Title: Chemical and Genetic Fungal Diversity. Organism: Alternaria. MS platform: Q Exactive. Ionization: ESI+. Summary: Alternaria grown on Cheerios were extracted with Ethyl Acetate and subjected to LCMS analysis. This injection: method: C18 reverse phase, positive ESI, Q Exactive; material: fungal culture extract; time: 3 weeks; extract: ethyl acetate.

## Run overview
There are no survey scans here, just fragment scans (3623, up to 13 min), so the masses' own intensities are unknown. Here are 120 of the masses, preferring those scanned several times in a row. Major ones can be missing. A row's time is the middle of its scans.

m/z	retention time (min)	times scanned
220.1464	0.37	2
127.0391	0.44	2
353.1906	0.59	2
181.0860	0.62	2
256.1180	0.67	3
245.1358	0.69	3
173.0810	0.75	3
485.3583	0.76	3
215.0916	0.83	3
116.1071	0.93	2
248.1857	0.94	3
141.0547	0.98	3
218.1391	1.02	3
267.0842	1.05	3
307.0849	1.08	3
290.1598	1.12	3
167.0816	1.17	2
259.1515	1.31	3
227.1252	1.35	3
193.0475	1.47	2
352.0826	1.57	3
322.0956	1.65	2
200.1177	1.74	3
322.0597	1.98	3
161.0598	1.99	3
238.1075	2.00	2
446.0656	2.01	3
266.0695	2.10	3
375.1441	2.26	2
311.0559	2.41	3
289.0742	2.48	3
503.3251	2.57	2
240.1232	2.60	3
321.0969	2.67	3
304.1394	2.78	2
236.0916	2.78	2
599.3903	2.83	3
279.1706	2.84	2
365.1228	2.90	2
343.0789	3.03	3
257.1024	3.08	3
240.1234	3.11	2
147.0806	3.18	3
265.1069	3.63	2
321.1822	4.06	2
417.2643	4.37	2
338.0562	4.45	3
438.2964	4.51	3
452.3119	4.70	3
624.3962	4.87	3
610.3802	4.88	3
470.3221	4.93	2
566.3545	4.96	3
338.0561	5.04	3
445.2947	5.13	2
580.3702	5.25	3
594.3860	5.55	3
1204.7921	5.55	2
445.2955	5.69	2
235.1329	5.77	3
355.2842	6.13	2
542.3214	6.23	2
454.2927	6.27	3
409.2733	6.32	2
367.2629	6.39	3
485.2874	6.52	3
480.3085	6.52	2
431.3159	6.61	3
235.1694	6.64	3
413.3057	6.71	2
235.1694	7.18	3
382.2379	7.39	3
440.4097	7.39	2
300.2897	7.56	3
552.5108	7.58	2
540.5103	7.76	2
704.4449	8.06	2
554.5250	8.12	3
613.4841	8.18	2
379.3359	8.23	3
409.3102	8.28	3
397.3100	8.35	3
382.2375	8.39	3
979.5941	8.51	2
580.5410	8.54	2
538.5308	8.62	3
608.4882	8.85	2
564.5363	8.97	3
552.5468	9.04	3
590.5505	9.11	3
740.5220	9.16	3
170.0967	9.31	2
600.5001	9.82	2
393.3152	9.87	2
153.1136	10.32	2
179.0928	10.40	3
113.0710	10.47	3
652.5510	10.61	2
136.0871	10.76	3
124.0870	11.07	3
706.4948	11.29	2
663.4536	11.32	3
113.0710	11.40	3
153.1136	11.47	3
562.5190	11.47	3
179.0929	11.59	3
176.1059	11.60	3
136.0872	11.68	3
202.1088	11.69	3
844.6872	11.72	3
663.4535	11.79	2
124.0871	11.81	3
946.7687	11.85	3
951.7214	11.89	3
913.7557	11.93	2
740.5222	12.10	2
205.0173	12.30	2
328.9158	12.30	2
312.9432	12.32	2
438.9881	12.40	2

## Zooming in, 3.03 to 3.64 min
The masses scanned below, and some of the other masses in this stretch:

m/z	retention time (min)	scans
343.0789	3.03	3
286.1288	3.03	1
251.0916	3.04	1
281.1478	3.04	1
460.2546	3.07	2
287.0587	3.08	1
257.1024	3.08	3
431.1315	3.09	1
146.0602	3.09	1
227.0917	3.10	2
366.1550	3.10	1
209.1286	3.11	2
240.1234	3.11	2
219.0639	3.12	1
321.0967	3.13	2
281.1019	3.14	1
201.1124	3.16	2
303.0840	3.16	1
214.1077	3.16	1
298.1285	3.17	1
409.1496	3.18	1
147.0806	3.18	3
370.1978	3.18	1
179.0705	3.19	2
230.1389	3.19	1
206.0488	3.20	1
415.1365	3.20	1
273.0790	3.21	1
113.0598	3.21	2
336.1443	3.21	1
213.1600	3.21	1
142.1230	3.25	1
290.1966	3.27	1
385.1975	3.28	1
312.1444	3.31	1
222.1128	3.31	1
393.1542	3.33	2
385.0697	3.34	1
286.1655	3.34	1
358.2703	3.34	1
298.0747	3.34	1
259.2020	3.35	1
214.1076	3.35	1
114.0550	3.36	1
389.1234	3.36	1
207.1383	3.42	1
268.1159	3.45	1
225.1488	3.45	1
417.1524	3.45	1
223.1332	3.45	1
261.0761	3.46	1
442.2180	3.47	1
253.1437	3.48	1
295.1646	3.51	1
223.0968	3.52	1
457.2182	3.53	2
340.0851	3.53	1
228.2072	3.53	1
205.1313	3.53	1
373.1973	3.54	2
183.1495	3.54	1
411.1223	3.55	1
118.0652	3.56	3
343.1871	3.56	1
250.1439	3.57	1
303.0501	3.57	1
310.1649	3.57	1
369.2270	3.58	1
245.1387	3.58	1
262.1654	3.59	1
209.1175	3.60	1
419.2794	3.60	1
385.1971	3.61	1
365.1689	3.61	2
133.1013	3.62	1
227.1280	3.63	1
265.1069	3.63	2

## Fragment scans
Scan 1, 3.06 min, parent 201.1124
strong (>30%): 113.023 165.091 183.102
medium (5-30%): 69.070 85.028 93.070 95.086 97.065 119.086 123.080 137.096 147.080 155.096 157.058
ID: Composition C10H17O4+; not identified further.
Peak assignments:
69.070 = C5H9+
85.028 = C4H5O2+
93.070 = C7H9+
95.086 = C7H11+
97.065 = C6H9O+
113.023 = C5H5O3+ loss of C5H12O
119.086 = C9H11+
123.080 = C8H11O+ loss of C2H6O3
137.096 = C9H13O+ loss of CH2O2 + H2O
147.080 = C10H11O+ loss of 3 H2O
165.091 = C10H13O2+ loss of 2 H2O
183.102 = C10H15O3+ loss of H2O

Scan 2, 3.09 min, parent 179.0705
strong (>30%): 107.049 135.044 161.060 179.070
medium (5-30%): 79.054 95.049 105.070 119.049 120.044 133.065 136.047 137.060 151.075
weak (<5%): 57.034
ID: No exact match. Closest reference: Caffeic acid, O=C(O)C=Cc1ccc(O)c(O)c1 ([M+H-H2O]+ 163.0390), shifted by +16.0313 (+CH4). (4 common, 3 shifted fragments) Ion formula C10H11O3+. The scaffold is a hypothesis.
Peak assignments:
79.054 = C6H7+
95.049 = C6H7O+ loss of C4H4O2
105.070 = C8H9+ loss of C2H2O3
107.049 = C7H7O+ loss of C3H4O2
133.065 = C9H9O+ loss of CH2O2
135.044 = C8H7O2+ loss of C2H4O
151.075 = C9H11O2+ loss of CO
161.060 = C10H9O2+ loss of H2O
179.070 = C10H11O3+ precursor

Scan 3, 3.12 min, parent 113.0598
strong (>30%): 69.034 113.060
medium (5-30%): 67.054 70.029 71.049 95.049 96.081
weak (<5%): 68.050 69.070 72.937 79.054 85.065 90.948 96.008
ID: Composition C6H9O2+; not identified further. Possibly formed in the source.
Peak assignments:
67.054 = C5H7+ loss of CH2O2
69.034 = C4H5O+ loss of C2H4O
69.070 = C5H9+ loss of CO2
71.049 = C4H7O+ loss of C2H2O
85.065 = C5H9O+ loss of CO
95.049 = C6H7O+ loss of H2O
113.060 = C6H9O2+ precursor

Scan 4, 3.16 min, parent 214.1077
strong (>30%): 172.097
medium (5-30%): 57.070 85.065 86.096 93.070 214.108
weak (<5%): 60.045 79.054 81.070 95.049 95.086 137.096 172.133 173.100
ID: Composition C10H16NO4+; not identified further.
Peak assignments:
57.070 = C4H9+
85.065 = C5H9O+
93.070 = C7H9+
95.086 = C7H11+
172.097 = C8H14NO3+ loss of C2H2O
214.108 = C10H16NO4+ precursor

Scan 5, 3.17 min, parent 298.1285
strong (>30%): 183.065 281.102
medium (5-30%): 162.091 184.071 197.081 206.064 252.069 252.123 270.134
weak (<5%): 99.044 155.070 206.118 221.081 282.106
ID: Composition C14H20NO6+; not identified further.
Peak assignments:
99.044 = C5H7O2+
162.091 = C10H12NO+
183.065 = C9H11O4+
197.081 = C10H13O4+
206.118 = C12H16NO2+ loss of C2H4O4
252.123 = C13H18NO4+ loss of CH2O2
270.134 = C13H20NO5+ loss of CO
281.102 = C14H17O6+ loss of NH3

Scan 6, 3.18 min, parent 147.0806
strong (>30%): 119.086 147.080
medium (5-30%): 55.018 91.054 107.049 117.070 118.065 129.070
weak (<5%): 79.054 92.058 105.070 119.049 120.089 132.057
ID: Composition C10H11O+; not identified further.
Peak assignments:
55.018 = C3H3O+ loss of C7H8
79.054 = C6H7+ loss of C4H4O
91.054 = C7H7+ loss of C3H4O
105.070 = C8H9+ loss of C2H2O
107.049 = C7H7O+ loss of C3H4
117.070 = C9H9+ loss of CH2O
119.049 = C8H7O+ loss of C2H4
119.086 = C9H11+ loss of CO
129.070 = C10H9+ loss of H2O
147.080 = C10H11O+ precursor

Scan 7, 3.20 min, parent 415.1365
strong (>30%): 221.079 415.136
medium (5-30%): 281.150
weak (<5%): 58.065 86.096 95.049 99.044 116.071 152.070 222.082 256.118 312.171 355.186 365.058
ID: Likely formula C20H24O8 ([M+Na]+, ion C20H24NaO8+).
Peak assignments:
221.079 = C10H14NaO4+
415.136 = C20H24NaO8+ precursor

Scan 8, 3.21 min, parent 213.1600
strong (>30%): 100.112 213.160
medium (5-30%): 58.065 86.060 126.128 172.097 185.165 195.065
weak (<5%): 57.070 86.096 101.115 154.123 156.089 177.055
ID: Likely formula C11H20N2O2 ([M+H]+, ion C11H21N2O2+).
Peak assignments:
58.065 = C3H8N+
86.060 = C4H8NO+
100.112 = C6H14N+
126.128 = C8H16N+ loss of C3H5NO2
154.123 = C9H16NO+ loss of C2H5NO
185.165 = C10H21N2O+ loss of CO
213.160 = C11H21N2O2+ precursor

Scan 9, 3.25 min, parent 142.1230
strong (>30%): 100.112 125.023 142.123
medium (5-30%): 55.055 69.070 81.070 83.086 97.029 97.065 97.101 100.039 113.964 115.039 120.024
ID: Composition C8H16NO+; not identified further.
Peak assignments:
55.055 = C4H7+ loss of C4H9NO
69.070 = C5H9+ loss of C3H7NO
81.070 = C6H9+ loss of C2H7NO
83.086 = C6H11+ loss of C2H5NO
97.065 = C6H9O+ loss of C2H7N
97.101 = C7H13+ loss of CH3NO
100.112 = C6H14N+ loss of C2H2O
142.123 = C8H16NO+ precursor

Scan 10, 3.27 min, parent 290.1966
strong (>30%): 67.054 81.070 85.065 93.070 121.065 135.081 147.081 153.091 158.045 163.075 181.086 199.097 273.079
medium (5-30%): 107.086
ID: Best ion formula, uncertain: C14H28NO5+.
Peak assignments:
67.054 = C5H7+
81.070 = C6H9+
85.065 = C5H9O+
93.070 = C7H9+
107.086 = C8H11+
121.065 = C8H9O+
135.081 = C9H11O+
147.081 = C10H11O+
153.091 = C9H13O2+
158.045 = C6H8NO4+

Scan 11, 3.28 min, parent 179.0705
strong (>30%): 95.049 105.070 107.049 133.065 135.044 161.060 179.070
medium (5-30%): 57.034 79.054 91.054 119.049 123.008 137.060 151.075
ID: Composition C10H11O3+; not identified further.
Peak assignments:
57.034 = C3H5O+
79.054 = C6H7+
91.054 = C7H7+ loss of C3H4O3
95.049 = C6H7O+ loss of C4H4O2
105.070 = C8H9+ loss of C2H2O3
107.049 = C7H7O+ loss of C3H4O2
119.049 = C8H7O+ loss of C2H4O2
133.065 = C9H9O+ loss of CH2O2
135.044 = C8H7O2+ loss of C2H4O
137.060 = C8H9O2+ loss of C2H2O
151.075 = C9H11O2+ loss of CO
161.060 = C10H9O2+ loss of H2O
179.070 = C10H11O3+ precursor

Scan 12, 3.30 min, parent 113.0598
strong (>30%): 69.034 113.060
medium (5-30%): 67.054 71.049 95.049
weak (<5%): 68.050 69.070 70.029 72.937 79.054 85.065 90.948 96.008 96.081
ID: Composition C6H9O2+; not identified further.
Peak assignments:
67.054 = C5H7+ loss of CH2O2
69.034 = C4H5O+ loss of C2H4O
69.070 = C5H9+ loss of CO2
71.049 = C4H7O+ loss of C2H2O
85.065 = C5H9O+ loss of CO
95.049 = C6H7O+ loss of H2O
113.060 = C6H9O2+ precursor

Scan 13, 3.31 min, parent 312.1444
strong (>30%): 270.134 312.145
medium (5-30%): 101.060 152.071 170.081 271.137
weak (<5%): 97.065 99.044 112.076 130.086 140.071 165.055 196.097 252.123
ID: Composition C15H22NO6+; not identified further.
Peak assignments:
101.060 = C5H9O2+
152.071 = C8H10NO2+
170.081 = C8H12NO3+
196.097 = C10H14NO3+
270.134 = C13H20NO5+ loss of C2H2O
312.145 = C15H22NO6+ precursor

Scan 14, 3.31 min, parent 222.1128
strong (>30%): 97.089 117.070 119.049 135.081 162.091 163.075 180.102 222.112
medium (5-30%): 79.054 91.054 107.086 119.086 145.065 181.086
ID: Composition C12H16NO3+; not identified further.
Peak assignments:
79.054 = C6H7+
91.054 = C7H7+
107.086 = C8H11+
117.070 = C9H9+
119.049 = C8H7O+
119.086 = C9H11+
135.081 = C9H11O+ loss of C3H5NO2
145.065 = C10H9O+ loss of C2H7NO2
162.091 = C10H12NO+ loss of C2H4O2
163.075 = C10H11O2+ loss of C2H5NO
180.102 = C10H14NO2+ loss of C2H2O
181.086 = C10H13O3+ loss of C2H3N
222.112 = C12H16NO3+ precursor

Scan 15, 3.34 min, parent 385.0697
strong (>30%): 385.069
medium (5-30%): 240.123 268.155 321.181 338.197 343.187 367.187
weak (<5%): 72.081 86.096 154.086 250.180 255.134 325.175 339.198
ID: Small ions: 154.086 C8H12NO2+, 86.096 C5H12N+, 72.081 C4H10N+. Formula: undetermined. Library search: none.

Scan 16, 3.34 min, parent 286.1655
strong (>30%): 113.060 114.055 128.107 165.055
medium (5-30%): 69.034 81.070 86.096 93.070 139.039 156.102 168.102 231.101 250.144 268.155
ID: Likely formula C14H23NO5 ([M+H]+, ion C14H24NO5+).
Peak assignments:
69.034 = C4H5O+
81.070 = C6H9+
86.096 = C5H12N+
93.070 = C7H9+
113.060 = C6H9O2+
114.055 = C5H8NO2+
128.107 = C7H14NO+
139.039 = C7H7O3+
156.102 = C8H14NO2+
168.102 = C9H14NO2+
250.144 = C14H20NO3+ loss of 2 H2O
268.155 = C14H22NO4+ loss of H2O

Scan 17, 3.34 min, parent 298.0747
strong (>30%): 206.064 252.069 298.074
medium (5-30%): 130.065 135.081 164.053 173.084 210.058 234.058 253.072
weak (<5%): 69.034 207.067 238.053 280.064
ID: Likely formula C13H15NO5S ([M+H]+, ion C13H16NO5S+).
Peak assignments:
69.034 = C4H5O+
130.065 = C9H8N+
135.081 = C9H11O+
164.053 = C9H10NS+
206.064 = C11H12NOS+ loss of C2H4O4
210.058 = C10H12NO2S+ loss of C3H4O3
234.058 = C12H12NO2S+ loss of CH2O2 + H2O
252.069 = C12H14NO3S+ loss of CH2O2
298.074 = C13H16NO5S+ precursor

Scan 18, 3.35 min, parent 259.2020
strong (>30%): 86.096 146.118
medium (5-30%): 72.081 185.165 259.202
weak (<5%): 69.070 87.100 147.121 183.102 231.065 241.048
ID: Level 3: related to the [M+H]+ ion of H-Leu-Ile-OH, CCC(C)C(NC(=O)C(N)CC(C)C)C(=O)O, with +CH2 (+14.0157 Da). 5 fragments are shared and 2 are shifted. So [M+H]+ of C13H26N2O3. Suggests one more CH2 (methylated form or homolog). Treat the relationship as a lead only.
Peak assignments:
69.070 = C5H9+
72.081 = C4H10N+
86.096 = C5H12N+
146.118 = C7H16NO2+
185.165 = C10H21N2O+ loss of C3H6O2
259.202 = C13H27N2O3+ precursor

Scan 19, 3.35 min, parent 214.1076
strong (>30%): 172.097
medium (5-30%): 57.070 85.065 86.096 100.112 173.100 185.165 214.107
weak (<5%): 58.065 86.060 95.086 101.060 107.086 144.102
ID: Composition C10H16NO4+; not identified further.
Peak assignments:
57.070 = C4H9+
85.065 = C5H9O+
86.096 = C5H12N+
100.112 = C6H14N+
101.060 = C5H9O2+
172.097 = C8H14NO3+ loss of C2H2O
214.107 = C10H16NO4+ precursor

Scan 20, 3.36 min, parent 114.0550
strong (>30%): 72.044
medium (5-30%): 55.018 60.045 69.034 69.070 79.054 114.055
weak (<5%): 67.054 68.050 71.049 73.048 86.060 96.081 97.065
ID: Level 3: related to the [M+H]+ ion of 5,6-Dihydrouracil, O=C1CCNC(=O)N1, with +CH -N (-0.9952 Da). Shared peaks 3, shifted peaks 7. Ion C5H8NO2+, neutral C5H7NO2. The scaffold is a hypothesis.
Peak assignments:
55.018 = C3H3O+ loss of C2H5NO
60.045 = C2H6NO+ loss of C3H2O
69.034 = C4H5O+ loss of CH3NO
71.049 = C4H7O+ loss of HNCO
72.044 = C3H6NO+ loss of C2H2O
86.060 = C4H8NO+ loss of CO
114.055 = C5H8NO2+ precursor

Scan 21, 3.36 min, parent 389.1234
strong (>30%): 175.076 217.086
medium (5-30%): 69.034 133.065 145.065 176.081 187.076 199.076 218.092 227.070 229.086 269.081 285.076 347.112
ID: Composition C20H21O8+; not identified further.
Peak assignments:
69.034 = C4H5O+
133.065 = C9H9O+
145.065 = C10H9O+
175.076 = C11H11O2+
187.076 = C12H11O2+
199.076 = C13H11O2+
217.086 = C13H13O3+
227.070 = C14H11O3+
229.086 = C14H13O3+
269.081 = C16H13O4+
285.076 = C16H13O5+
347.112 = C18H19O7+ loss of C2H2O

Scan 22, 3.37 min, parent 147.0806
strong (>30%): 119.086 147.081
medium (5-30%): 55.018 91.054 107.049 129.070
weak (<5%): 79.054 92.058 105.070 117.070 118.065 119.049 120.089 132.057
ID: Composition C10H11O+; not identified further.
Peak assignments:
55.018 = C3H3O+ loss of C7H8
79.054 = C6H7+ loss of C4H4O
91.054 = C7H7+ loss of C3H4O
105.070 = C8H9+ loss of C2H2O
107.049 = C7H7O+ loss of C3H4
117.070 = C9H9+ loss of CH2O
119.049 = C8H7O+ loss of C2H4
119.086 = C9H11+ loss of CO
129.070 = C10H9+ loss of H2O
132.057 = C9H8O+•
147.081 = C10H11O+ precursor

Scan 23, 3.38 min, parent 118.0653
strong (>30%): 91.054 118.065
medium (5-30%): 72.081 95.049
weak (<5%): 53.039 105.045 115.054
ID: Composition C8H8N+; not identified further.
Peak assignments:
53.039 = C4H5+ loss of C4H3N
91.054 = C7H7+ loss of HCN
118.065 = C8H8N+ precursor

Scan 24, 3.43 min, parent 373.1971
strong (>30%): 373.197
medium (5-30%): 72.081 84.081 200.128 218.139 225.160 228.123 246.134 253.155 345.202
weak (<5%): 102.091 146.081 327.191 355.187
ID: Composition C17H29N2O7+; not identified further.
Peak assignments:
72.081 = C4H10N+
84.081 = C5H10N+
102.091 = C5H12NO+
146.081 = C6H12NO3+
200.128 = C10H18NO3+
218.139 = C10H20NO4+
225.160 = C12H21N2O2+
228.123 = C11H18NO4+
246.134 = C11H20NO5+
253.155 = C13H21N2O3+
327.191 = C16H27N2O5+ loss of CH2O2
345.202 = C16H29N2O6+ loss of CO
355.187 = C17H27N2O6+ loss of H2O
373.197 = C17H29N2O7+ precursor

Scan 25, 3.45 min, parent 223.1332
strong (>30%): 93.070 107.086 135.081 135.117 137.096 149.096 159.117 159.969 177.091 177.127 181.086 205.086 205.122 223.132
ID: Composition C13H19O3+; not identified further.
Peak assignments:
93.070 = C7H9+
107.086 = C8H11+
135.081 = C9H11O+ loss of C4H8O2
135.117 = C10H15+ loss of C3H4O3
137.096 = C9H13O+ loss of C4H6O2
149.096 = C10H13O+ loss of C3H6O2
159.117 = C12H15+ loss of CH2O2 + H2O
177.091 = C11H13O2+ loss of C2H6O
177.127 = C12H17O+ loss of CH2O2
181.086 = C10H13O3+ loss of C3H6
205.122 = C13H17O2+ loss of H2O
223.132 = C13H19O3+ precursor

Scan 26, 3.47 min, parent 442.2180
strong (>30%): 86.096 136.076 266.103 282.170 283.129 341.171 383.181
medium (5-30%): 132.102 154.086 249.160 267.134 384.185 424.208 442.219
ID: Likely formula C20H31N3O8 ([M+H]+, ion C20H32N3O8+).
Peak assignments:
86.096 = C5H12N+
132.102 = C6H14NO2+
136.076 = C8H10NO+
154.086 = C8H12NO2+
249.160 = C14H21N2O2+
266.103 = C13H16NO5+
267.134 = C13H19N2O4+
282.170 = C15H24NO4+
283.129 = C13H19N2O5+
341.171 = C16H25N2O6+
383.181 = C18H27N2O7+ loss of C2H5NO
424.208 = C20H30N3O7+ loss of H2O
442.219 = C20H32N3O8+ precursor

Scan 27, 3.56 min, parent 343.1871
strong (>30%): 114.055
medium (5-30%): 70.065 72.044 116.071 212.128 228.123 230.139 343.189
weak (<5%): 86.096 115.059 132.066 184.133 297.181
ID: Composition C16H27N2O6+; not identified further.
Peak assignments:
70.065 = C4H8N+
72.044 = C3H6NO+
86.096 = C5H12N+
114.055 = C5H8NO2+
116.071 = C5H10NO2+
212.128 = C11H18NO3+
228.123 = C11H18NO4+
230.139 = C11H20NO4+
343.189 = C16H27N2O6+ precursor

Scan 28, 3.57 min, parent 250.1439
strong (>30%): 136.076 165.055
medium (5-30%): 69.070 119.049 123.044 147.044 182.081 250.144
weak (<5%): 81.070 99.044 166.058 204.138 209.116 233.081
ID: Composition C14H20NO3+; not identified further.
Peak assignments:
69.070 = C5H9+
119.049 = C8H7O+
123.044 = C7H7O2+
136.076 = C8H10NO+
147.044 = C9H7O2+
165.055 = C9H9O3+ loss of C5H11N
182.081 = C9H12NO3+ loss of C5H8
250.144 = C14H20NO3+ precursor

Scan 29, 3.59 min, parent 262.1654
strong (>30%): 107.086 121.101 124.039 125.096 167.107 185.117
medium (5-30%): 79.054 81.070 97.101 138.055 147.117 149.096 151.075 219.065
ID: Composition C12H24NO5+; not identified further.
Peak assignments:
79.054 = C6H7+
81.070 = C6H9+
97.101 = C7H13+
107.086 = C8H11+
125.096 = C8H13O+
147.117 = C11H15+
149.096 = C10H13O+
151.075 = C9H11O2+
167.107 = C10H15O2+
185.117 = C10H17O3+ loss of C2H7NO2

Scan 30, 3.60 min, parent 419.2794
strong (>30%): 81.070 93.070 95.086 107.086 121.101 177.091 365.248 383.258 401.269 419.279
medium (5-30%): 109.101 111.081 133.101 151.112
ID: Level 3: related to the [M+H]+ ion of Digitoxigenin, CC12CCC(O)CC1CCC1C2CCC2(C)C(C3=CC(=O)OC3)CCC12O, with +C2H4O (+44.0262 Da). 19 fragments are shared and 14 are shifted. Ion C25H39O5+, neutral C25H38O5. The link is tentative.
Peak assignments:
81.070 = C6H9+
93.070 = C7H9+
95.086 = C7H11+
107.086 = C8H11+
109.101 = C8H13+
133.101 = C10H13+
151.112 = C10H15O+
177.091 = C11H13O2+
365.248 = C25H33O2+ loss of 3 H2O
383.258 = C25H35O3+ loss of 2 H2O
401.269 = C25H37O4+ loss of H2O
419.279 = C25H39O5+ precursor

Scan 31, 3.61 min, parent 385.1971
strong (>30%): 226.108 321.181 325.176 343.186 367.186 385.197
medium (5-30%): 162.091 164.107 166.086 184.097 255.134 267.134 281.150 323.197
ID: Likely formula C18H28N2O7 ([M+H]+, ion C18H29N2O7+).
Peak assignments:
162.091 = C10H12NO+
164.107 = C10H14NO+
166.086 = C9H12NO2+
184.097 = C9H14NO3+
226.108 = C11H16NO4+
255.134 = C12H19N2O4+
267.134 = C13H19N2O4+
281.150 = C14H21N2O4+
321.181 = C17H25N2O4+ loss of CH2O2 + H2O
323.197 = C17H27N2O4+ loss of CH2O3
325.176 = C16H25N2O5+ loss of C2H4O2
343.186 = C16H27N2O6+ loss of C2H2O
367.186 = C18H27N2O6+ loss of H2O
385.197 = C18H29N2O7+ precursor

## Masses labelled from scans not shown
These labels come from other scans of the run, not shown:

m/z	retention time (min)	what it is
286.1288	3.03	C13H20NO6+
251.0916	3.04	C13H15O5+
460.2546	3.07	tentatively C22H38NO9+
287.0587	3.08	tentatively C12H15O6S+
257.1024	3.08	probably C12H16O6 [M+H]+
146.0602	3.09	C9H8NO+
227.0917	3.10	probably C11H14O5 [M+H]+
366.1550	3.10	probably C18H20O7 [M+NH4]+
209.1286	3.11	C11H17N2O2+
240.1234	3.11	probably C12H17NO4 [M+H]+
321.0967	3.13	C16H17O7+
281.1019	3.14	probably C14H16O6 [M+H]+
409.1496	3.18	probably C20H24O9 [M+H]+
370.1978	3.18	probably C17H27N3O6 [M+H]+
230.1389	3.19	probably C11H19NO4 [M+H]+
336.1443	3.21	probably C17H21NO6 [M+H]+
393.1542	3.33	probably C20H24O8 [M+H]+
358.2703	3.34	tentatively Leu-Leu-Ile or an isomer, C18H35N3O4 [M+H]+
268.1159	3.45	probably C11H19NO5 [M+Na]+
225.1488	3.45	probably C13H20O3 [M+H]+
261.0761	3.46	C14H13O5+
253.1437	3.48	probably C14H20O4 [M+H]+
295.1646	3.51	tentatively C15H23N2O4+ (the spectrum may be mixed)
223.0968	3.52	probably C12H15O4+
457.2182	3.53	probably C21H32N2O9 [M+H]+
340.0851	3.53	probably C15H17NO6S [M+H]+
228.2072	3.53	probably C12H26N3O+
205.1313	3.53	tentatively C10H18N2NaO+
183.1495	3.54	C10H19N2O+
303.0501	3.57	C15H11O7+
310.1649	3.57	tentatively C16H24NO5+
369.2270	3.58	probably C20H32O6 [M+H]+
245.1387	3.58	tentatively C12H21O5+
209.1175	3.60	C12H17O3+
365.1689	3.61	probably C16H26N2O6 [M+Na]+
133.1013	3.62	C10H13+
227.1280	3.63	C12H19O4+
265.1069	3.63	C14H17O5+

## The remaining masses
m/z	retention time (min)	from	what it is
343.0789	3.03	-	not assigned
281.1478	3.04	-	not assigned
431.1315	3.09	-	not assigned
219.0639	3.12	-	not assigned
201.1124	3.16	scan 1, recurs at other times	C10H17O4+ (perhaps background, or a peak's tail)
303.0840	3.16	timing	probably [M+Na]+ of the molecule that gives 281.1019 (C14H16O6)
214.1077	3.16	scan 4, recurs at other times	C10H16NO4+ (perhaps background, or a peak's tail)
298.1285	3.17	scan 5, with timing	probably [M+NH4]+ of the molecule that gives 281.1019 (C14H16O6)
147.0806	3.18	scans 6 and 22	C10H11O+
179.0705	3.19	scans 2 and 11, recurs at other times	C10H11O3+ (perhaps background, or a peak's tail)
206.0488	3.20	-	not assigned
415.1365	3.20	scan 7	probably C20H24O8 [M+Na]+
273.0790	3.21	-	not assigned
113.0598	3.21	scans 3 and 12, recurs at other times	C6H9O2+ (perhaps background, or a peak's tail)
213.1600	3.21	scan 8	probably C11H20N2O2 [M+H]+
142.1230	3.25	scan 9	C8H16NO+
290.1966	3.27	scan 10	tentatively C14H28NO5+
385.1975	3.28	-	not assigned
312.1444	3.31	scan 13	C15H22NO6+
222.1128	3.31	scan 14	C12H16NO3+
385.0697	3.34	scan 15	not assigned
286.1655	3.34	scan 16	probably C14H23NO5 [M+H]+
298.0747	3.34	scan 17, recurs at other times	probably C13H15NO5S [M+H]+ (perhaps background, or a peak's tail)
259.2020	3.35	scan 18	probably C13H26N2O3 [M+H]+
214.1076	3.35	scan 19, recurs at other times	C10H16NO4+ (perhaps background, or a peak's tail)
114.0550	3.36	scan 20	probably C5H7NO2 [M+H]+
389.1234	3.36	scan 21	C20H21O8+
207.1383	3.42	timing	probably [M+H-H2O]+ of the molecule that gives 225.1488 (C13H20O3)
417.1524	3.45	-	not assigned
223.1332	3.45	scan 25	C13H19O3+
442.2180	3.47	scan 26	probably C20H31N3O8 [M+H]+
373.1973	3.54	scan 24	C17H29N2O7+
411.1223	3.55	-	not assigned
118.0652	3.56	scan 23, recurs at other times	C8H8N+ (perhaps background, or a peak's tail)
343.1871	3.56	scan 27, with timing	probably [M+H]+ of the molecule that gives 365.1689 (C16H26N2O6)
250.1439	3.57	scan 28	C14H20NO3+
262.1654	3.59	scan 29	C12H24NO5+
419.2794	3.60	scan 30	probably C25H38O5 [M+H]+
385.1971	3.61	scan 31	probably C18H28N2O7 [M+H]+

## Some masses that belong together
- At 3.14 min, 3 masses probably come from one molecule, C14H16O6: 281.1019 [M+H]+, 303.0840 [M+Na]+ and 298.1285 [M+NH4]+.
- At 3.45 min, 2 masses probably come from one molecule, C13H20O3: 225.1488 [M+H]+ and 207.1383 [M+H-H2O]+.
- At 3.61 min, 2 masses probably come from one molecule, C16H26N2O6: 365.1689 [M+Na]+ and 343.1871 [M+H]+.